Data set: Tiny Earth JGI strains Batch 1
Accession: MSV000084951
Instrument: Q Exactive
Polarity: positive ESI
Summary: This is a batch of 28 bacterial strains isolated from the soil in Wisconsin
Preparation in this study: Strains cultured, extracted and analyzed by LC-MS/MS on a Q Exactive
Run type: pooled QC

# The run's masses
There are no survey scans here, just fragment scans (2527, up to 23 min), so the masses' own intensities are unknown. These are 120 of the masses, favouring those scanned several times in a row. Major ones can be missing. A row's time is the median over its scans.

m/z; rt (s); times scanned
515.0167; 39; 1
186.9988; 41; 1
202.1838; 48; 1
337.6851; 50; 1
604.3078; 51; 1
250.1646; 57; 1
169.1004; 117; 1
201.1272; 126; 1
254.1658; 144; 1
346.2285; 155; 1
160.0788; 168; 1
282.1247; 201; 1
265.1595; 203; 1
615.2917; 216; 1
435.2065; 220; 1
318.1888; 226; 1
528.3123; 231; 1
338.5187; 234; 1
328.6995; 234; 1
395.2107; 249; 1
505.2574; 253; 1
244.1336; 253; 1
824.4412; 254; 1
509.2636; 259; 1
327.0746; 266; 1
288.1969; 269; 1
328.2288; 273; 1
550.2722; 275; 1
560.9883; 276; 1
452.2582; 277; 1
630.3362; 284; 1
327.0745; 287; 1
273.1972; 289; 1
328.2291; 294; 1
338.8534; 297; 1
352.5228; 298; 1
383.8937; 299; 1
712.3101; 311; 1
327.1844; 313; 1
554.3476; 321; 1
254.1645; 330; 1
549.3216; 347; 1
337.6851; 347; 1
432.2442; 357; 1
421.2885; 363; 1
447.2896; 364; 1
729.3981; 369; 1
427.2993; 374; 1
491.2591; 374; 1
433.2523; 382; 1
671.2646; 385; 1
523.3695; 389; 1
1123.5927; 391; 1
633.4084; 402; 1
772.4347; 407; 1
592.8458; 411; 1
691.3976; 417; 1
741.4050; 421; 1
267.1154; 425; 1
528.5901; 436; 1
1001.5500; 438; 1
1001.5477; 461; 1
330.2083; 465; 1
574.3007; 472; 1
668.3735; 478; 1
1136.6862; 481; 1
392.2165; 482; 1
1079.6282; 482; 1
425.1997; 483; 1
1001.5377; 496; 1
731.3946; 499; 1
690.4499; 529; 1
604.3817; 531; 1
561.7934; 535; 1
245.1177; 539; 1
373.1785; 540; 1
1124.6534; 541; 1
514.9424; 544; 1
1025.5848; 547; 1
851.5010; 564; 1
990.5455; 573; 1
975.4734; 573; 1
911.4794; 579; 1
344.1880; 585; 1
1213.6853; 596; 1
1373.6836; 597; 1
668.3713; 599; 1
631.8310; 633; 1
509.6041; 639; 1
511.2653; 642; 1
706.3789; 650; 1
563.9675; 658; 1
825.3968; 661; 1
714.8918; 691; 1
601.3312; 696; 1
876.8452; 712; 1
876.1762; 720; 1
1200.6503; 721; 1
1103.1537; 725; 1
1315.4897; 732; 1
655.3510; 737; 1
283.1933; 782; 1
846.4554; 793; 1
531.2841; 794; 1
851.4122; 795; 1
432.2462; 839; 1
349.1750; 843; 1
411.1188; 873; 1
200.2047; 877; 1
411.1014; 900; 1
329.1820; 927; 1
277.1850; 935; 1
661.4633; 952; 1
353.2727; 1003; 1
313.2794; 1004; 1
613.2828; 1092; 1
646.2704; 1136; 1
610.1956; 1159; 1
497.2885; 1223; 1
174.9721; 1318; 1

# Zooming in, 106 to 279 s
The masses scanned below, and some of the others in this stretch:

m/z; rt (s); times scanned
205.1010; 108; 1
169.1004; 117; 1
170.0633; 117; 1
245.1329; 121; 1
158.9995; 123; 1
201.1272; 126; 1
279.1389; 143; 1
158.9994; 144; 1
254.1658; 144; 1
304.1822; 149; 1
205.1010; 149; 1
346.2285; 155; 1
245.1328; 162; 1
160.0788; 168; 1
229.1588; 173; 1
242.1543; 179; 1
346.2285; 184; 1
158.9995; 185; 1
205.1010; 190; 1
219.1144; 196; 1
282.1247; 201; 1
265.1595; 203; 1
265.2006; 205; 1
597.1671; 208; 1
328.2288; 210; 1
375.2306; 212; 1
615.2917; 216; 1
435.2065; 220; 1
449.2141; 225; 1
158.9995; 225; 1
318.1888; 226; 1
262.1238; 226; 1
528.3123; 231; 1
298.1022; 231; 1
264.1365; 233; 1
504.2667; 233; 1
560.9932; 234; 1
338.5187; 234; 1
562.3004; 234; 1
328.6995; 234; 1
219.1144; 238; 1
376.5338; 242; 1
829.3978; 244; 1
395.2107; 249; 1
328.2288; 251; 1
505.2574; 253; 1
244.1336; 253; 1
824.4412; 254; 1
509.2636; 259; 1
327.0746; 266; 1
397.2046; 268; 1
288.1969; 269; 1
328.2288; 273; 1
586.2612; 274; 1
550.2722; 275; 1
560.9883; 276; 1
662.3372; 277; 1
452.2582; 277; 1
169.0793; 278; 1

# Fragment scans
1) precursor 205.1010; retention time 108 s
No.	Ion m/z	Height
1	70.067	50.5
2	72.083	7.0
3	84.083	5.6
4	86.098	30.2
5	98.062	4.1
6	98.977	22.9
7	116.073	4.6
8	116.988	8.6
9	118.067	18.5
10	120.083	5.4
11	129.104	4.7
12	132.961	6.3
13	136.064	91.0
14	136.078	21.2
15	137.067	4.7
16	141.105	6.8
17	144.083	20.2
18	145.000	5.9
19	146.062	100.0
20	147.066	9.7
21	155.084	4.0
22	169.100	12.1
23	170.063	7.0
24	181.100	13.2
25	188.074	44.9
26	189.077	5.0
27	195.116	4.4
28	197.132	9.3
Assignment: Best ion formula, uncertain: C8H17N2O2S+. This ion alone may not settle the call.

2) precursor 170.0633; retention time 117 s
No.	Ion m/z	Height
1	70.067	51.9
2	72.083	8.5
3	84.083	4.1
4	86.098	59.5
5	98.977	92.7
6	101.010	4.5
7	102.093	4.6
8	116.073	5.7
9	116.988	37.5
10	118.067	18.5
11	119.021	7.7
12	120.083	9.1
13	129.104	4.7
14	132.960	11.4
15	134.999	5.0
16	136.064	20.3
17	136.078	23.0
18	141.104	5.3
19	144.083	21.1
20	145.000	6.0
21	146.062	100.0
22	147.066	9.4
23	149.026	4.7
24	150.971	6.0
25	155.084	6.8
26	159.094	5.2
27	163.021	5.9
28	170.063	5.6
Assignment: Best ion formula, uncertain: C8H12NOS+. This ion alone may not settle the call.

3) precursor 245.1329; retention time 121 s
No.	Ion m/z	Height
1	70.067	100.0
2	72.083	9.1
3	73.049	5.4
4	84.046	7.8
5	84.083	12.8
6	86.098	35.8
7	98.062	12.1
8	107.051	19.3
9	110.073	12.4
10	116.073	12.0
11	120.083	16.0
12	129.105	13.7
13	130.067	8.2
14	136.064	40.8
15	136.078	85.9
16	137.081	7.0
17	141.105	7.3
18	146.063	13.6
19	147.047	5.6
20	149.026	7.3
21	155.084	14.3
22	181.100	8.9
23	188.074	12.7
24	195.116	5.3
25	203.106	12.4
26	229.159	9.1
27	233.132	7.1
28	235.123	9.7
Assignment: Best ion formula, uncertain: C11H21N2O2S+. This spectrum alone may not be enough to confirm it. Some main peaks are unassigned, so the spectrum may be mixed.

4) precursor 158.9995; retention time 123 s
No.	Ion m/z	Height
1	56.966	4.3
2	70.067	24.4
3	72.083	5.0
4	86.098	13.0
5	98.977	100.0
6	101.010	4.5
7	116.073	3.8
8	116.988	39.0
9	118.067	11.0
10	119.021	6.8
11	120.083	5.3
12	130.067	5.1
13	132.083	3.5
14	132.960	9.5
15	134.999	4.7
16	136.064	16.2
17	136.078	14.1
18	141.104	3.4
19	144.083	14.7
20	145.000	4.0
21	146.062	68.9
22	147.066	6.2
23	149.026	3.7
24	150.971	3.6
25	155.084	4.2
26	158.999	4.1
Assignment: Losses from the precursor: C2H2O to 116.988, C2H4O2 to 98.977. No confident formula. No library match.

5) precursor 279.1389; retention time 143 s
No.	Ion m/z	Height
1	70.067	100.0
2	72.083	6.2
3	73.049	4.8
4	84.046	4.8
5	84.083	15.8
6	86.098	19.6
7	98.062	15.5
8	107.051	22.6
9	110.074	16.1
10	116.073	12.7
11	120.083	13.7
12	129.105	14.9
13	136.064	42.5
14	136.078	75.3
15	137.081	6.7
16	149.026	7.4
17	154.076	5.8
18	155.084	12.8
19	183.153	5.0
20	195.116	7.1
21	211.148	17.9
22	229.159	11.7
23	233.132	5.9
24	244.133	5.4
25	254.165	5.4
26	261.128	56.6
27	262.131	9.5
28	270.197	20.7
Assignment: Best ion formula, uncertain: C11H23N2O4S+. This spectrum alone may not be enough to confirm it.

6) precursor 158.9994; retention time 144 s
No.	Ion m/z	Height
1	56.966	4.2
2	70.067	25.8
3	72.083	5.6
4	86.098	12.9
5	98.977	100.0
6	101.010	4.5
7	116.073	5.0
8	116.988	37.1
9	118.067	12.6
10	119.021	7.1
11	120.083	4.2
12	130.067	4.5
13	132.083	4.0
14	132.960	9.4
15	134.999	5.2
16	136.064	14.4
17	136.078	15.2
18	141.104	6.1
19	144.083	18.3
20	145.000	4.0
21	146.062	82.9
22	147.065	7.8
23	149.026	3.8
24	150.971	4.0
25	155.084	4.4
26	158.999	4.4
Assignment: Losses from the precursor: C2H2O to 116.988, C2H4O2 to 98.977. No confident formula. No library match.

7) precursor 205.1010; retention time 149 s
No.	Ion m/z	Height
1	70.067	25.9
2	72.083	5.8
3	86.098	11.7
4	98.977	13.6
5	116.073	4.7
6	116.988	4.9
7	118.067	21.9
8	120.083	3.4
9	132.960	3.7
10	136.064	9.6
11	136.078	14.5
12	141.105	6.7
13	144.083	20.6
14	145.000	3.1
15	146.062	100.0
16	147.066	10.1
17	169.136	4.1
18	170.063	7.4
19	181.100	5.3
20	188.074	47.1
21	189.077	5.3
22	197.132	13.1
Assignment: Best ion formula, uncertain: C8H17N2O2S+. This ion alone may not settle the call.

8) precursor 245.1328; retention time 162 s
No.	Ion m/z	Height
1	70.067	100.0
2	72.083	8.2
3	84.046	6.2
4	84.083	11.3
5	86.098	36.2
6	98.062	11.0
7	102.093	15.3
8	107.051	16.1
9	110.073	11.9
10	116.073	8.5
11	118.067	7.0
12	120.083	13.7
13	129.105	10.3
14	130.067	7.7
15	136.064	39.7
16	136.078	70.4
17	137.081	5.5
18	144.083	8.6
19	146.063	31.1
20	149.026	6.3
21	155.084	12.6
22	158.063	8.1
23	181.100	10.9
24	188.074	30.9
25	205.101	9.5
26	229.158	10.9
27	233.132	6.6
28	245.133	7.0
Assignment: Best ion formula, uncertain: C11H21N2O2S+. This spectrum alone may not be enough to confirm it. Some main peaks are unassigned, so the spectrum may be mixed.

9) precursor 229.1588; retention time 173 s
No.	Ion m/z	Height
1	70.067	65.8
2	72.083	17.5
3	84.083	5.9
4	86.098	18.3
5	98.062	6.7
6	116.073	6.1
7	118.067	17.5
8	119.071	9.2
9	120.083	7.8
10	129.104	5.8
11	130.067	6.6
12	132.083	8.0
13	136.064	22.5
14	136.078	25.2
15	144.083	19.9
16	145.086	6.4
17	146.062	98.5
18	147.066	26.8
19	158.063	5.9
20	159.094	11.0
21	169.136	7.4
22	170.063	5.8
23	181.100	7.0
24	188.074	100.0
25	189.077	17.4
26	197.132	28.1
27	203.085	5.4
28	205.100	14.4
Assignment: Losses from the precursor: CH4O to 197.132. No confident formula. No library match.

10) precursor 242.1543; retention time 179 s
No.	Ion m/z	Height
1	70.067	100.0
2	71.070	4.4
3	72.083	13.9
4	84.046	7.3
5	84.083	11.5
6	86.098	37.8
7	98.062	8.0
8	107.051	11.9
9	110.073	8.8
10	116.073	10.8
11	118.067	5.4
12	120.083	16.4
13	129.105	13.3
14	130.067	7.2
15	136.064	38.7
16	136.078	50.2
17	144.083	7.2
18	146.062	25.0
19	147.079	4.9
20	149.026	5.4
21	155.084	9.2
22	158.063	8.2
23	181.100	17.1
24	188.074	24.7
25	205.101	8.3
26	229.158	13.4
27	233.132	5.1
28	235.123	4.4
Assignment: Best ion formula, uncertain: C16H20NO+. This ion alone may not settle the call. Some main peaks are unassigned, so the spectrum may be mixed.

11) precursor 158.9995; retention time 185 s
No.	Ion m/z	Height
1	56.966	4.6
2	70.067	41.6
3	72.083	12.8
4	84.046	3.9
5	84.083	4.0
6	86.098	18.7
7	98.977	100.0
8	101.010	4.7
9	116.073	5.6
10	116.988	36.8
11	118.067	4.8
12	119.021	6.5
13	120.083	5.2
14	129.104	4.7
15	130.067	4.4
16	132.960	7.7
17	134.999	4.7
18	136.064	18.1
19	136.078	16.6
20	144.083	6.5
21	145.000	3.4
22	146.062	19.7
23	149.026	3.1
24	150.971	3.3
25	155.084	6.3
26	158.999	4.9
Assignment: Losses from the precursor: C2H2O to 116.988, C2H4O2 to 98.977. No confident formula. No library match.

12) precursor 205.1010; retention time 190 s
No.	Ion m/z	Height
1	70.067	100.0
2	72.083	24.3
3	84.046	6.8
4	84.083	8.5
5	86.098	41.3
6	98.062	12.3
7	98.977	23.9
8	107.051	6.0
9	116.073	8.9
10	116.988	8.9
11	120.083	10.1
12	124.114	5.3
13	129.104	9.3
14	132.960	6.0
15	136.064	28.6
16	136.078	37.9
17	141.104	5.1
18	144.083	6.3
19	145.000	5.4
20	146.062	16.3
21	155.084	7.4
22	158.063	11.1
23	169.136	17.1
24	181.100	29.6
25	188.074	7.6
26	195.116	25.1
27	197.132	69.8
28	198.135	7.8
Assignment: Best ion formula, uncertain: C8H17N2O2S+. This ion alone may not settle the call. Some main peaks are unassigned, so the spectrum may be mixed.

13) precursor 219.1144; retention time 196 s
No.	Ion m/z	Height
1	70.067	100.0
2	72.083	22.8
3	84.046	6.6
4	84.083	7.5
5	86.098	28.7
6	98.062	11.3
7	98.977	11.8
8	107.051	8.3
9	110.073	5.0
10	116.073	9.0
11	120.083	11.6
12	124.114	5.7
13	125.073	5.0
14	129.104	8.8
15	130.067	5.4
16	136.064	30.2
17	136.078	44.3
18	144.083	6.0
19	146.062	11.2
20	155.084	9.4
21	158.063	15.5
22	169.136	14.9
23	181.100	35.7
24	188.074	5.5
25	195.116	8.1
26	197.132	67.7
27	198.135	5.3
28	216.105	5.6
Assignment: Best ion formula, uncertain: C12H15N2O2+. Some main peaks are unassigned, so the spectrum may be mixed.

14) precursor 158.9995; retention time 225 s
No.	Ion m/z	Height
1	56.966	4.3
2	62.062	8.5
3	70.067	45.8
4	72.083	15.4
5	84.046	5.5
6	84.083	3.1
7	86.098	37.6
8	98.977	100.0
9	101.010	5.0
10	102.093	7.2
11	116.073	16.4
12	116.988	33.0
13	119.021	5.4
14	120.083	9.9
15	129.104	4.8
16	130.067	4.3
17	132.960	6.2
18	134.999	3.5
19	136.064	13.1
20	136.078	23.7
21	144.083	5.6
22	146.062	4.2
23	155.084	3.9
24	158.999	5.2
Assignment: Losses from the precursor: C2H2O to 116.988, C2H4O2 to 98.977. No confident formula. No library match.

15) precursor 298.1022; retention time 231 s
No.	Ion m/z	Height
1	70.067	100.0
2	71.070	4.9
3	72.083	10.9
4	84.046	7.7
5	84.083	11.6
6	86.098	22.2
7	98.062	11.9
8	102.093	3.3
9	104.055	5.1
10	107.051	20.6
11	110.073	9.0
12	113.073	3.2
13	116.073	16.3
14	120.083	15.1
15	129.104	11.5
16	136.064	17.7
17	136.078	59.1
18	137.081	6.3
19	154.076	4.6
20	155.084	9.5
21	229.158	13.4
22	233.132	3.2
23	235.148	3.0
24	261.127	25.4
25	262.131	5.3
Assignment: Best ion formula, uncertain: C10H17N3NaO6+. This ion alone may not settle the call. Some main peaks are unassigned, so the spectrum may be mixed.

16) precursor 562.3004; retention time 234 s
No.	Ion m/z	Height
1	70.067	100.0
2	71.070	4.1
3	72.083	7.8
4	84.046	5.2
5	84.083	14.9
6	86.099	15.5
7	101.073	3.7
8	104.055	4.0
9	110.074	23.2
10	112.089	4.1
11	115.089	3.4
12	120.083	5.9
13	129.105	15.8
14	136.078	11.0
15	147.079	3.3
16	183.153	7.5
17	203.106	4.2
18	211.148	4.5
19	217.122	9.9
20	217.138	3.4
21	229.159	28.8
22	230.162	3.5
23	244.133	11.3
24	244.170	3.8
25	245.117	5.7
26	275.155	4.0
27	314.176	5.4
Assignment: Best ion formula, uncertain: C26H40N7O7+. This spectrum alone may not be enough to confirm it. Some main peaks are unassigned, so the spectrum may be mixed.

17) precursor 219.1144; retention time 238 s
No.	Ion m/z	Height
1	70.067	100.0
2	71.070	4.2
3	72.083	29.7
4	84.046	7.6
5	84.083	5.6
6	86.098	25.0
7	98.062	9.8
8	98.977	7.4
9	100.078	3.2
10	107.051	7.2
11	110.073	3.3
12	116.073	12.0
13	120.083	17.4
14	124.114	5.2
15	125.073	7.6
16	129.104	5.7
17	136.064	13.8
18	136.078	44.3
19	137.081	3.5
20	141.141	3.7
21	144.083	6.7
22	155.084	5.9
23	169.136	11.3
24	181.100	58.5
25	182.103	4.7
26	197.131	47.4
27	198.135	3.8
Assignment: Best ion formula, uncertain: C12H15N2O2+. Some main peaks are unassigned, so the spectrum may be mixed.

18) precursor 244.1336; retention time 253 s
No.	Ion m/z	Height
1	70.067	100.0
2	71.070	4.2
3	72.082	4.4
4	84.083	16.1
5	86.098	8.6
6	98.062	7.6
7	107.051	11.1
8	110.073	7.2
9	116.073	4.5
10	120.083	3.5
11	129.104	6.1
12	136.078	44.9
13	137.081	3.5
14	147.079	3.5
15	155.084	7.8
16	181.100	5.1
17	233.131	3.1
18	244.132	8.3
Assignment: Best ion formula, uncertain: C15H18NO2+. Some main peaks are unassigned, so the spectrum may be mixed.

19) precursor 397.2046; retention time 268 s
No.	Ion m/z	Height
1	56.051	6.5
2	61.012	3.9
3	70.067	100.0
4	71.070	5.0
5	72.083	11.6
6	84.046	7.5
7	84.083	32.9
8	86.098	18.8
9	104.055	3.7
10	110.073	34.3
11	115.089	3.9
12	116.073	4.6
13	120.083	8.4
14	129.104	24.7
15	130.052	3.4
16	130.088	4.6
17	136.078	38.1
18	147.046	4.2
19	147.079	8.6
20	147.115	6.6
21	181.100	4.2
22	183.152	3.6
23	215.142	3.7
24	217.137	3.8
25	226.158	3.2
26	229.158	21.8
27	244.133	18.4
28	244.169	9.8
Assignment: Best ion formula, uncertain: C22H26FN4O2+. Some main peaks are unassigned, so the spectrum may be mixed.

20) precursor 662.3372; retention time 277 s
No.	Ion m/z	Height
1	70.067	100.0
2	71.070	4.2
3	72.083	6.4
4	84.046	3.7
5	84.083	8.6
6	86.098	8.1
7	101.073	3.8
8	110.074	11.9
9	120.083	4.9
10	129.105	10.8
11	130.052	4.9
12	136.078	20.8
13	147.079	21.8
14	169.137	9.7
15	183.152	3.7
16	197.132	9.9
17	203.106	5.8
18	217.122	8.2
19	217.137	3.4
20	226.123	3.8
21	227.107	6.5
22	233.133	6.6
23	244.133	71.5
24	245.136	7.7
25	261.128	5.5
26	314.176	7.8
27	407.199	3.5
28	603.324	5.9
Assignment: Best ion formula, uncertain: C27H48N7O12+. This spectrum alone may not be enough to confirm it. Some main peaks are unassigned, so the spectrum may be mixed.

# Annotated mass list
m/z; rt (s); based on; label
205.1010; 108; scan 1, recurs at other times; tentatively C8H17N2O2S+ (perhaps background, or a peak's tail)
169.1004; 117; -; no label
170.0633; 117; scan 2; tentatively C8H12NOS+
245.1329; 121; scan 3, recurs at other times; tentatively C11H21N2O2S+ (the spectrum may be mixed) (perhaps background, or a peak's tail)
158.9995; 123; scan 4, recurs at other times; no label (perhaps background, or a peak's tail)
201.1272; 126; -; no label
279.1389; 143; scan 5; tentatively C11H23N2O4S+
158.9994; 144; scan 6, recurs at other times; no label (perhaps background, or a peak's tail)
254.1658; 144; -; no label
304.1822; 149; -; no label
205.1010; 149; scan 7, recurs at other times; tentatively C8H17N2O2S+ (perhaps background, or a peak's tail)
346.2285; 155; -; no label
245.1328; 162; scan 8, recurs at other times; tentatively C11H21N2O2S+ (the spectrum may be mixed) (perhaps background, or a peak's tail)
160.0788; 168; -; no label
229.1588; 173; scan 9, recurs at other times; no label (perhaps background, or a peak's tail)
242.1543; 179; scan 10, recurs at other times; tentatively C16H20NO+ (the spectrum may be mixed) (perhaps background, or a peak's tail)
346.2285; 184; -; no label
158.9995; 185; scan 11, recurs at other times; no label (perhaps background, or a peak's tail)
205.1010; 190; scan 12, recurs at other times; tentatively C8H17N2O2S+ (the spectrum may be mixed) (perhaps background, or a peak's tail)
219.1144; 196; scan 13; tentatively C12H15N2O2+ (the spectrum may be mixed)
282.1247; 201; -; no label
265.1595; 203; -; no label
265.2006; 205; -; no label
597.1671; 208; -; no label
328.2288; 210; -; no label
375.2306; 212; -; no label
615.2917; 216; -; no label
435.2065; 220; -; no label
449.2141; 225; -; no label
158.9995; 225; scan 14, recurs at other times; no label (perhaps background, or a peak's tail)
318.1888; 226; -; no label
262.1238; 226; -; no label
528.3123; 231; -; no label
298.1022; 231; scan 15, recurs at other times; tentatively C10H17N3NaO6+ (the spectrum may be mixed) (perhaps background, or a peak's tail)
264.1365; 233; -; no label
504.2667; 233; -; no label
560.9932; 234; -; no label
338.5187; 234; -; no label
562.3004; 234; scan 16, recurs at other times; tentatively C26H40N7O7+ (the spectrum may be mixed) (perhaps background, or a peak's tail)
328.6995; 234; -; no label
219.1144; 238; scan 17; tentatively C12H15N2O2+ (the spectrum may be mixed)
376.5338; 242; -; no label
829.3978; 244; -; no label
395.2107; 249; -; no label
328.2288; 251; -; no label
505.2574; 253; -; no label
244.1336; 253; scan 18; tentatively C15H18NO2+ (the spectrum may be mixed)
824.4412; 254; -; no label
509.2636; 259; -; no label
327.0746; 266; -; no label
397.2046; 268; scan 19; tentatively C22H26FN4O2+ (the spectrum may be mixed)
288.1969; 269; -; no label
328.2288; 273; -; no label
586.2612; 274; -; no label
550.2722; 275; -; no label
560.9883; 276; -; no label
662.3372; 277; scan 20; tentatively C27H48N7O12+ (the spectrum may be mixed)
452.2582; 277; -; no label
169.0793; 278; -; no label